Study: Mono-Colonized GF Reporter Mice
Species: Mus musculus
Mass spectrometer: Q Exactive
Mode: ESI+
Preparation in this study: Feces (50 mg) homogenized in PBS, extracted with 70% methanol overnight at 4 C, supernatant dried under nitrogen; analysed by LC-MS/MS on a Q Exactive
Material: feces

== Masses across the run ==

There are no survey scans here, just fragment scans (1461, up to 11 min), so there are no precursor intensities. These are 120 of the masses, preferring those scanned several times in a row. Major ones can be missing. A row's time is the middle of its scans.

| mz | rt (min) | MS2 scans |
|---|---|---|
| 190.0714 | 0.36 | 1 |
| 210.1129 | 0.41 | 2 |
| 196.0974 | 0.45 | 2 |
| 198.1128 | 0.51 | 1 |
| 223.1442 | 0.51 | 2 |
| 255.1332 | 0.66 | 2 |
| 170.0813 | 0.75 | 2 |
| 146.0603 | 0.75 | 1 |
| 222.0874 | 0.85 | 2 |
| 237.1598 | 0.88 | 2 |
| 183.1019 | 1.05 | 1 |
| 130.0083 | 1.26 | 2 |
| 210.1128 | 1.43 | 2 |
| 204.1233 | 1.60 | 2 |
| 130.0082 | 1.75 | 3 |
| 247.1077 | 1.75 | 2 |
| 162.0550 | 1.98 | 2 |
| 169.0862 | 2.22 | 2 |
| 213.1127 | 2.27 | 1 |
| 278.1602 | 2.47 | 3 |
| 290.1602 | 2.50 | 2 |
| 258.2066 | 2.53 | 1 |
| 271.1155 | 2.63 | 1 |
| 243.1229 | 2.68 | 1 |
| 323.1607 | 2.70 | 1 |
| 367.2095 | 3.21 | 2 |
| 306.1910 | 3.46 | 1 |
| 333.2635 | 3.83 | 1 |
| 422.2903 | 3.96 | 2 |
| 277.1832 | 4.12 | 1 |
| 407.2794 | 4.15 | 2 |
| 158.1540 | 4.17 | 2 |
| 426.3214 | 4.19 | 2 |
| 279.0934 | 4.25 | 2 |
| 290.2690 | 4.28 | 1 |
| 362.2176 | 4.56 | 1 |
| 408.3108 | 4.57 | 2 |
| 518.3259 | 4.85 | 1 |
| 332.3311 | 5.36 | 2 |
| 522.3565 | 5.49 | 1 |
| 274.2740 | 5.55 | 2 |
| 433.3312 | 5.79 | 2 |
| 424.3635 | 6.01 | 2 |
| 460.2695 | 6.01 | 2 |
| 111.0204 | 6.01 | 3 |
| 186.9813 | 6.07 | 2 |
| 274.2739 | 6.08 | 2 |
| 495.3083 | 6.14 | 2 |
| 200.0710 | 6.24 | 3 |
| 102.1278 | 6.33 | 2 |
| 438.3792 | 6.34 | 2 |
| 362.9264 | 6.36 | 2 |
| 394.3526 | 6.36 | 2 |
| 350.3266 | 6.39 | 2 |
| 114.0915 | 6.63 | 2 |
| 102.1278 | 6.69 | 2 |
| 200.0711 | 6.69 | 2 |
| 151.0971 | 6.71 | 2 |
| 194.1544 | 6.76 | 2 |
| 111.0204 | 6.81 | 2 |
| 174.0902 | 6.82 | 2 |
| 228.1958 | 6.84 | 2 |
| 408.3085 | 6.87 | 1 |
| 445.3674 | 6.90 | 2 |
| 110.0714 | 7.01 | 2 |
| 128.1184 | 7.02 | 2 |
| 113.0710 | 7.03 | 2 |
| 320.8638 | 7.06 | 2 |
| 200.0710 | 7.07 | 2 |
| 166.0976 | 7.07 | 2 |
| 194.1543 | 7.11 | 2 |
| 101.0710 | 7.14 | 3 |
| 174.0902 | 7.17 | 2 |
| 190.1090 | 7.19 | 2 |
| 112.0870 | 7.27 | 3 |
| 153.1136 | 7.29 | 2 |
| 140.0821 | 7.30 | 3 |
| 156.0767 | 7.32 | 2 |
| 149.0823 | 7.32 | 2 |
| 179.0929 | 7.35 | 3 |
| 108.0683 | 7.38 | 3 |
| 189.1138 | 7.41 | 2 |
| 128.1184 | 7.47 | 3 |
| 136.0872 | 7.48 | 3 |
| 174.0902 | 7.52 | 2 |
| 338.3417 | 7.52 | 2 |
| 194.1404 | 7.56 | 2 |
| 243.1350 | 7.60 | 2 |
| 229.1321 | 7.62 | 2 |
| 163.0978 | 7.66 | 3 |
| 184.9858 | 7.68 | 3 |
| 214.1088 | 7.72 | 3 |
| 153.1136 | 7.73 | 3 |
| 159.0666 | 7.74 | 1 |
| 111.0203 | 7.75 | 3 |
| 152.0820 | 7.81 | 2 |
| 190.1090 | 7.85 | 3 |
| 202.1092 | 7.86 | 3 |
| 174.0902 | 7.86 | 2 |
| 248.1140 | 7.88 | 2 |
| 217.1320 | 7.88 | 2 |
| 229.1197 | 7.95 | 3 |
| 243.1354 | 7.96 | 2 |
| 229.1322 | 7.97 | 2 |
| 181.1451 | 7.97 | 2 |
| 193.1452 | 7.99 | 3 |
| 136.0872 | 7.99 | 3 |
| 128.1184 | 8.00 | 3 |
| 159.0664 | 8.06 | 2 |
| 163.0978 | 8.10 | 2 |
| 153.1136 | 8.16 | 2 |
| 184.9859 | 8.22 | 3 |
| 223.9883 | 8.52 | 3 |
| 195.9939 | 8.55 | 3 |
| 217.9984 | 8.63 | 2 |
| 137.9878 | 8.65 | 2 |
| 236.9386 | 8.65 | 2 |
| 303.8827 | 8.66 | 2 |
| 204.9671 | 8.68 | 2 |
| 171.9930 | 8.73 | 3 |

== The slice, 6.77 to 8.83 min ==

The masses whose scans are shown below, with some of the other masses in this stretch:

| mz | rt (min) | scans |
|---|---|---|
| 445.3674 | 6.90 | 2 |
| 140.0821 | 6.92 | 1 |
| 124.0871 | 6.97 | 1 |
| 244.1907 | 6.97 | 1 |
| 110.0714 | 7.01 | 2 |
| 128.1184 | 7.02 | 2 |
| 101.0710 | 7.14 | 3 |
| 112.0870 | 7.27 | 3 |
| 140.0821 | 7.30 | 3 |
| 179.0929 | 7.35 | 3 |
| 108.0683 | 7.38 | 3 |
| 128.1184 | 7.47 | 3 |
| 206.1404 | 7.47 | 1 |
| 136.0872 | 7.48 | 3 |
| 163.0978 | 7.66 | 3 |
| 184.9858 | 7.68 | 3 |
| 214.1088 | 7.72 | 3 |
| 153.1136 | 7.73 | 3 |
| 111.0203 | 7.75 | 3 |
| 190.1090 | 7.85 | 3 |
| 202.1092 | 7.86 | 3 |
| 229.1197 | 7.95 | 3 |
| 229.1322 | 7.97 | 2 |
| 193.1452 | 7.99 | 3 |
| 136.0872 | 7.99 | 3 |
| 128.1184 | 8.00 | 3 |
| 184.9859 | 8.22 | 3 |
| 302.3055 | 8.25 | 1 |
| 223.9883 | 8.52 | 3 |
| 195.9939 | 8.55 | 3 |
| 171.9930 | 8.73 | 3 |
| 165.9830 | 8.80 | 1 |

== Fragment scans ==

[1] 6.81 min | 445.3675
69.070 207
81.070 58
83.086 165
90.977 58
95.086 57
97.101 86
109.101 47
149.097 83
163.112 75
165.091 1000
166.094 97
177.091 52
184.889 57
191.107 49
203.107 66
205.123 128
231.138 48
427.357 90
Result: The ion is C29H49O3+.
Peak assignments:
- 69.070 C5H9+
- 81.070 C6H9+
- 83.086 C6H11+
- 95.086 C7H11+
- 97.101 C7H13+
- 109.101 C8H13+
- 149.097 C10H13O+
- 163.112 C11H15O+
- 165.091 C10H13O2+
- 177.091 C11H13O2+
- 191.107 C12H15O2+
- 203.107 C13H15O2+
- 205.123 C13H17O2+
- 231.138 C15H19O2+
- 427.357 C29H47O2+

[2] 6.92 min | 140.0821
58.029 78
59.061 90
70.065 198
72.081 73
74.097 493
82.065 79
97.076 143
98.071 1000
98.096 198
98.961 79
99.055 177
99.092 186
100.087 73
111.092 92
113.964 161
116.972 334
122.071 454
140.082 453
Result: Ion C6H10N3O+, likely [M+H]+ of C6H9N3O; structure open.
Peak assignments:
- 58.029 C2H4NO+
- 59.061 C2H7N2+
- 70.065 C4H8N+
- 72.081 C4H10N+
- 82.065 C5H8N+
- 97.076 C5H9N2+
- 98.071 C4H8N3+
- 99.055 C4H7N2O+
- 122.071 C6H8N3+
- 140.082 C6H10N3O+ precursor

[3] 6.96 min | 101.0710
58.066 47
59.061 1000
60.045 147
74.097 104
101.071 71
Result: Ion C4H9N2O+, likely [M+H]+ of C4H8N2O; structure open.
Peak assignments:
- 58.066 C3H8N+
- 59.061 C2H7N2+
- 60.045 C2H6NO+
- 101.071 C4H9N2O+ precursor
Chance of each structure for C4H8N2O [M+H]+:
- CC(=O)N(C)C=N (in silico) (0.20)
- other (0.80)

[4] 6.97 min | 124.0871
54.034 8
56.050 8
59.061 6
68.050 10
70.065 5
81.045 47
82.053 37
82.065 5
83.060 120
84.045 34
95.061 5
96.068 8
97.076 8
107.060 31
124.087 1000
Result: The ion is C6H10N3+.
Peak assignments:
- 54.034 C3H4N+
- 56.050 C3H6N+
- 59.061 C2H7N2+
- 68.050 C4H6N+
- 70.065 C4H8N+
- 81.045 C4H5N2+
- 82.065 C5H8N+
- 83.060 C4H7N2+
- 95.061 C5H7N2+
- 97.076 C5H9N2+
- 107.060 C6H7N2+
- 124.087 C6H10N3+ precursor

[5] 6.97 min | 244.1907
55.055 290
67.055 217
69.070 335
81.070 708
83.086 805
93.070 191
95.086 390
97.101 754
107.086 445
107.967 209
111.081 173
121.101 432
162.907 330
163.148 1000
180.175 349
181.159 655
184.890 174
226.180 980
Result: The ion is C13H26NO3+.
Peak assignments:
- 55.055 C4H7+
- 67.055 C5H7+
- 69.070 C5H9+
- 81.070 C6H9+
- 83.086 C6H11+
- 93.070 C7H9+
- 95.086 C7H11+
- 97.101 C7H13+
- 107.086 C8H11+
- 111.081 C7H11O+
- 121.101 C9H13+
- 163.148 C12H19+
- 180.175 C12H22N+
- 181.159 C12H21O+
- 226.180 C13H24NO2+

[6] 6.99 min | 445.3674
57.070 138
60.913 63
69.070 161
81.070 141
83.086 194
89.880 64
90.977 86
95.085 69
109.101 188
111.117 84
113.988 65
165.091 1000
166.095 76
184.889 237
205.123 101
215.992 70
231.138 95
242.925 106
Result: The ion is C29H49O3+. Likely class: Prenol lipids.
Peak assignments:
- 57.070 C4H9+
- 69.070 C5H9+
- 81.070 C6H9+
- 83.086 C6H11+
- 95.085 C7H11+
- 109.101 C8H13+
- 111.117 C8H15+
- 165.091 C10H13O2+
- 205.123 C13H17O2+
- 231.138 C15H19O2+
Chance of each structure for C29H48O3 [M+H]+:
- Cc1c(C)c2c(c(C)c1O)CC(=O)C(C)(CCCC(C)CCCC(C)CCCC(C)C)O2 (0.13)
- Cc1c(C)c2c(c(C)c1O)CCC(C)(CCCC(C)CCCC(C)CCCC1(C)CO1)O2 (in silico) (0.03)
- other (0.84)

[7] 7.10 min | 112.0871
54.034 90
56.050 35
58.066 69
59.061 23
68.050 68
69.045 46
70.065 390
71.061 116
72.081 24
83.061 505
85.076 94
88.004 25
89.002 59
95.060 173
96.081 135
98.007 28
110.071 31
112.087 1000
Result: The ion is C5H10N3+.
Peak assignments:
- 54.034 C3H4N+
- 56.050 C3H6N+
- 58.066 C3H8N+
- 59.061 C2H7N2+
- 68.050 C4H6N+
- 69.045 C3H5N2+
- 70.065 C4H8N+
- 71.061 C3H7N2+
- 72.081 C4H10N+
- 83.061 C4H7N2+
- 85.076 C4H9N2+
- 95.060 C5H7N2+
- 112.087 C5H10N3+ precursor

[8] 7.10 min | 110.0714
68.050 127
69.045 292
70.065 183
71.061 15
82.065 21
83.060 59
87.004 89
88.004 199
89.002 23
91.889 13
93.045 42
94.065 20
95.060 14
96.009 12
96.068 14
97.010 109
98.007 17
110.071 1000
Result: The ion is C5H8N3+.
Peak assignments:
- 68.050 C4H6N+
- 69.045 C3H5N2+
- 70.065 C4H8N+
- 71.061 C3H7N2+
- 83.060 C4H7N2+
- 93.045 C5H5N2+
- 110.071 C5H8N3+ precursor

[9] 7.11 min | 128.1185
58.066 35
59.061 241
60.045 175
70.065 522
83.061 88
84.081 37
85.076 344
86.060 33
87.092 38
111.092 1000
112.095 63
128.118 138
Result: The ion is C6H14N3+.
Peak assignments:
- 59.061 C2H7N2+
- 70.065 C4H8N+
- 83.061 C4H7N2+
- 85.076 C4H9N2+
- 111.092 C6H11N2+
- 128.118 C6H14N3+ precursor
Chance of each structure for C6H13N3 [M+H]+:
- 2-(2-methyl-4,5-dihydroimidazol-1-yl)ethanamine, CC1=NCCN1CCN (0.10)
- other (0.90)

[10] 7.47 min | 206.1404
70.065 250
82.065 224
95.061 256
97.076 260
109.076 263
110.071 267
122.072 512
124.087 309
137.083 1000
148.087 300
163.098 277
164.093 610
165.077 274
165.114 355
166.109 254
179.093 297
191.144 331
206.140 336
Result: Best ion formula, uncertain: C10H16N5+.
Peak assignments:
- 70.065 C4H8N+
- 82.065 C5H8N+
- 95.061 C5H7N2+
- 97.076 C5H9N2+
- 109.076 C6H9N2+
- 110.071 C5H8N3+
- 122.072 C6H8N3+
- 124.087 C6H10N3+
- 137.083 C6H9N4+
- 148.087 C8H10N3+
- 163.098 C8H11N4+
- 164.093 C7H10N5+
- 165.114 C8H13N4+
- 166.109 C7H12N5+
- 206.140 C10H16N5+ precursor

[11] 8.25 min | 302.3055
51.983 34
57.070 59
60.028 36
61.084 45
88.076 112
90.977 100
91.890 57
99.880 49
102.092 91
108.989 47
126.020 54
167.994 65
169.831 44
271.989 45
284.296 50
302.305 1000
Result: The ion is C18H40NO2+.

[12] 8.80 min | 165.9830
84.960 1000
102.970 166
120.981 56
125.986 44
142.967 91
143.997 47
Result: Reads as inorganic or metal-containing ion.

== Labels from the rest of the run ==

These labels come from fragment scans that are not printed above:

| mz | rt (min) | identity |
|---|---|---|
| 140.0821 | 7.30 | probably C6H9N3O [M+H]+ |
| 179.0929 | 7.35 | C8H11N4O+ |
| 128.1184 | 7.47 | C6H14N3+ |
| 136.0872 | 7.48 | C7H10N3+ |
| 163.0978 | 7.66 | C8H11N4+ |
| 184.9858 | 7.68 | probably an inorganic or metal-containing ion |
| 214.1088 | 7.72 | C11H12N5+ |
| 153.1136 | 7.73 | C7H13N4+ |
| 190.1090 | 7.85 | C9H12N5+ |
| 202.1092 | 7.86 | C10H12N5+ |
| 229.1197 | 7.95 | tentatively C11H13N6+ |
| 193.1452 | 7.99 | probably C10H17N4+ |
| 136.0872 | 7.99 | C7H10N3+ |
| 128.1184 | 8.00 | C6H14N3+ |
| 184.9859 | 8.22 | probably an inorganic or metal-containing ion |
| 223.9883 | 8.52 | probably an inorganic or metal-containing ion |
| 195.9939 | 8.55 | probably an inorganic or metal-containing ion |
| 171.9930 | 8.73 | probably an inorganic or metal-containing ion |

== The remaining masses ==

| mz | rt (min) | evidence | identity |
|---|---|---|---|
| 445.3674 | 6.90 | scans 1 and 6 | C29H49O3+ |
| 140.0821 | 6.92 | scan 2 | probably C6H9N3O [M+H]+ |
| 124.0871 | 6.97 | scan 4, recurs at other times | C6H10N3+ (perhaps background, or a peak's tail) |
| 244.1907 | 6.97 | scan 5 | C13H26NO3+ |
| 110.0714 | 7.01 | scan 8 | C5H8N3+ |
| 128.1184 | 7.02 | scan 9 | C6H14N3+ |
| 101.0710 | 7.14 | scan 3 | probably C4H8N2O [M+H]+ |
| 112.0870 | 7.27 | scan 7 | C5H10N3+ |
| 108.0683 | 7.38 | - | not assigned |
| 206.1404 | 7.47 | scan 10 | tentatively C10H16N5+ |
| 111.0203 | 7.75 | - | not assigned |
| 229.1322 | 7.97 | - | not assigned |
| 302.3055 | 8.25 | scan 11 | probably C18H40NO2+ |
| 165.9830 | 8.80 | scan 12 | probably an inorganic or metal-containing ion |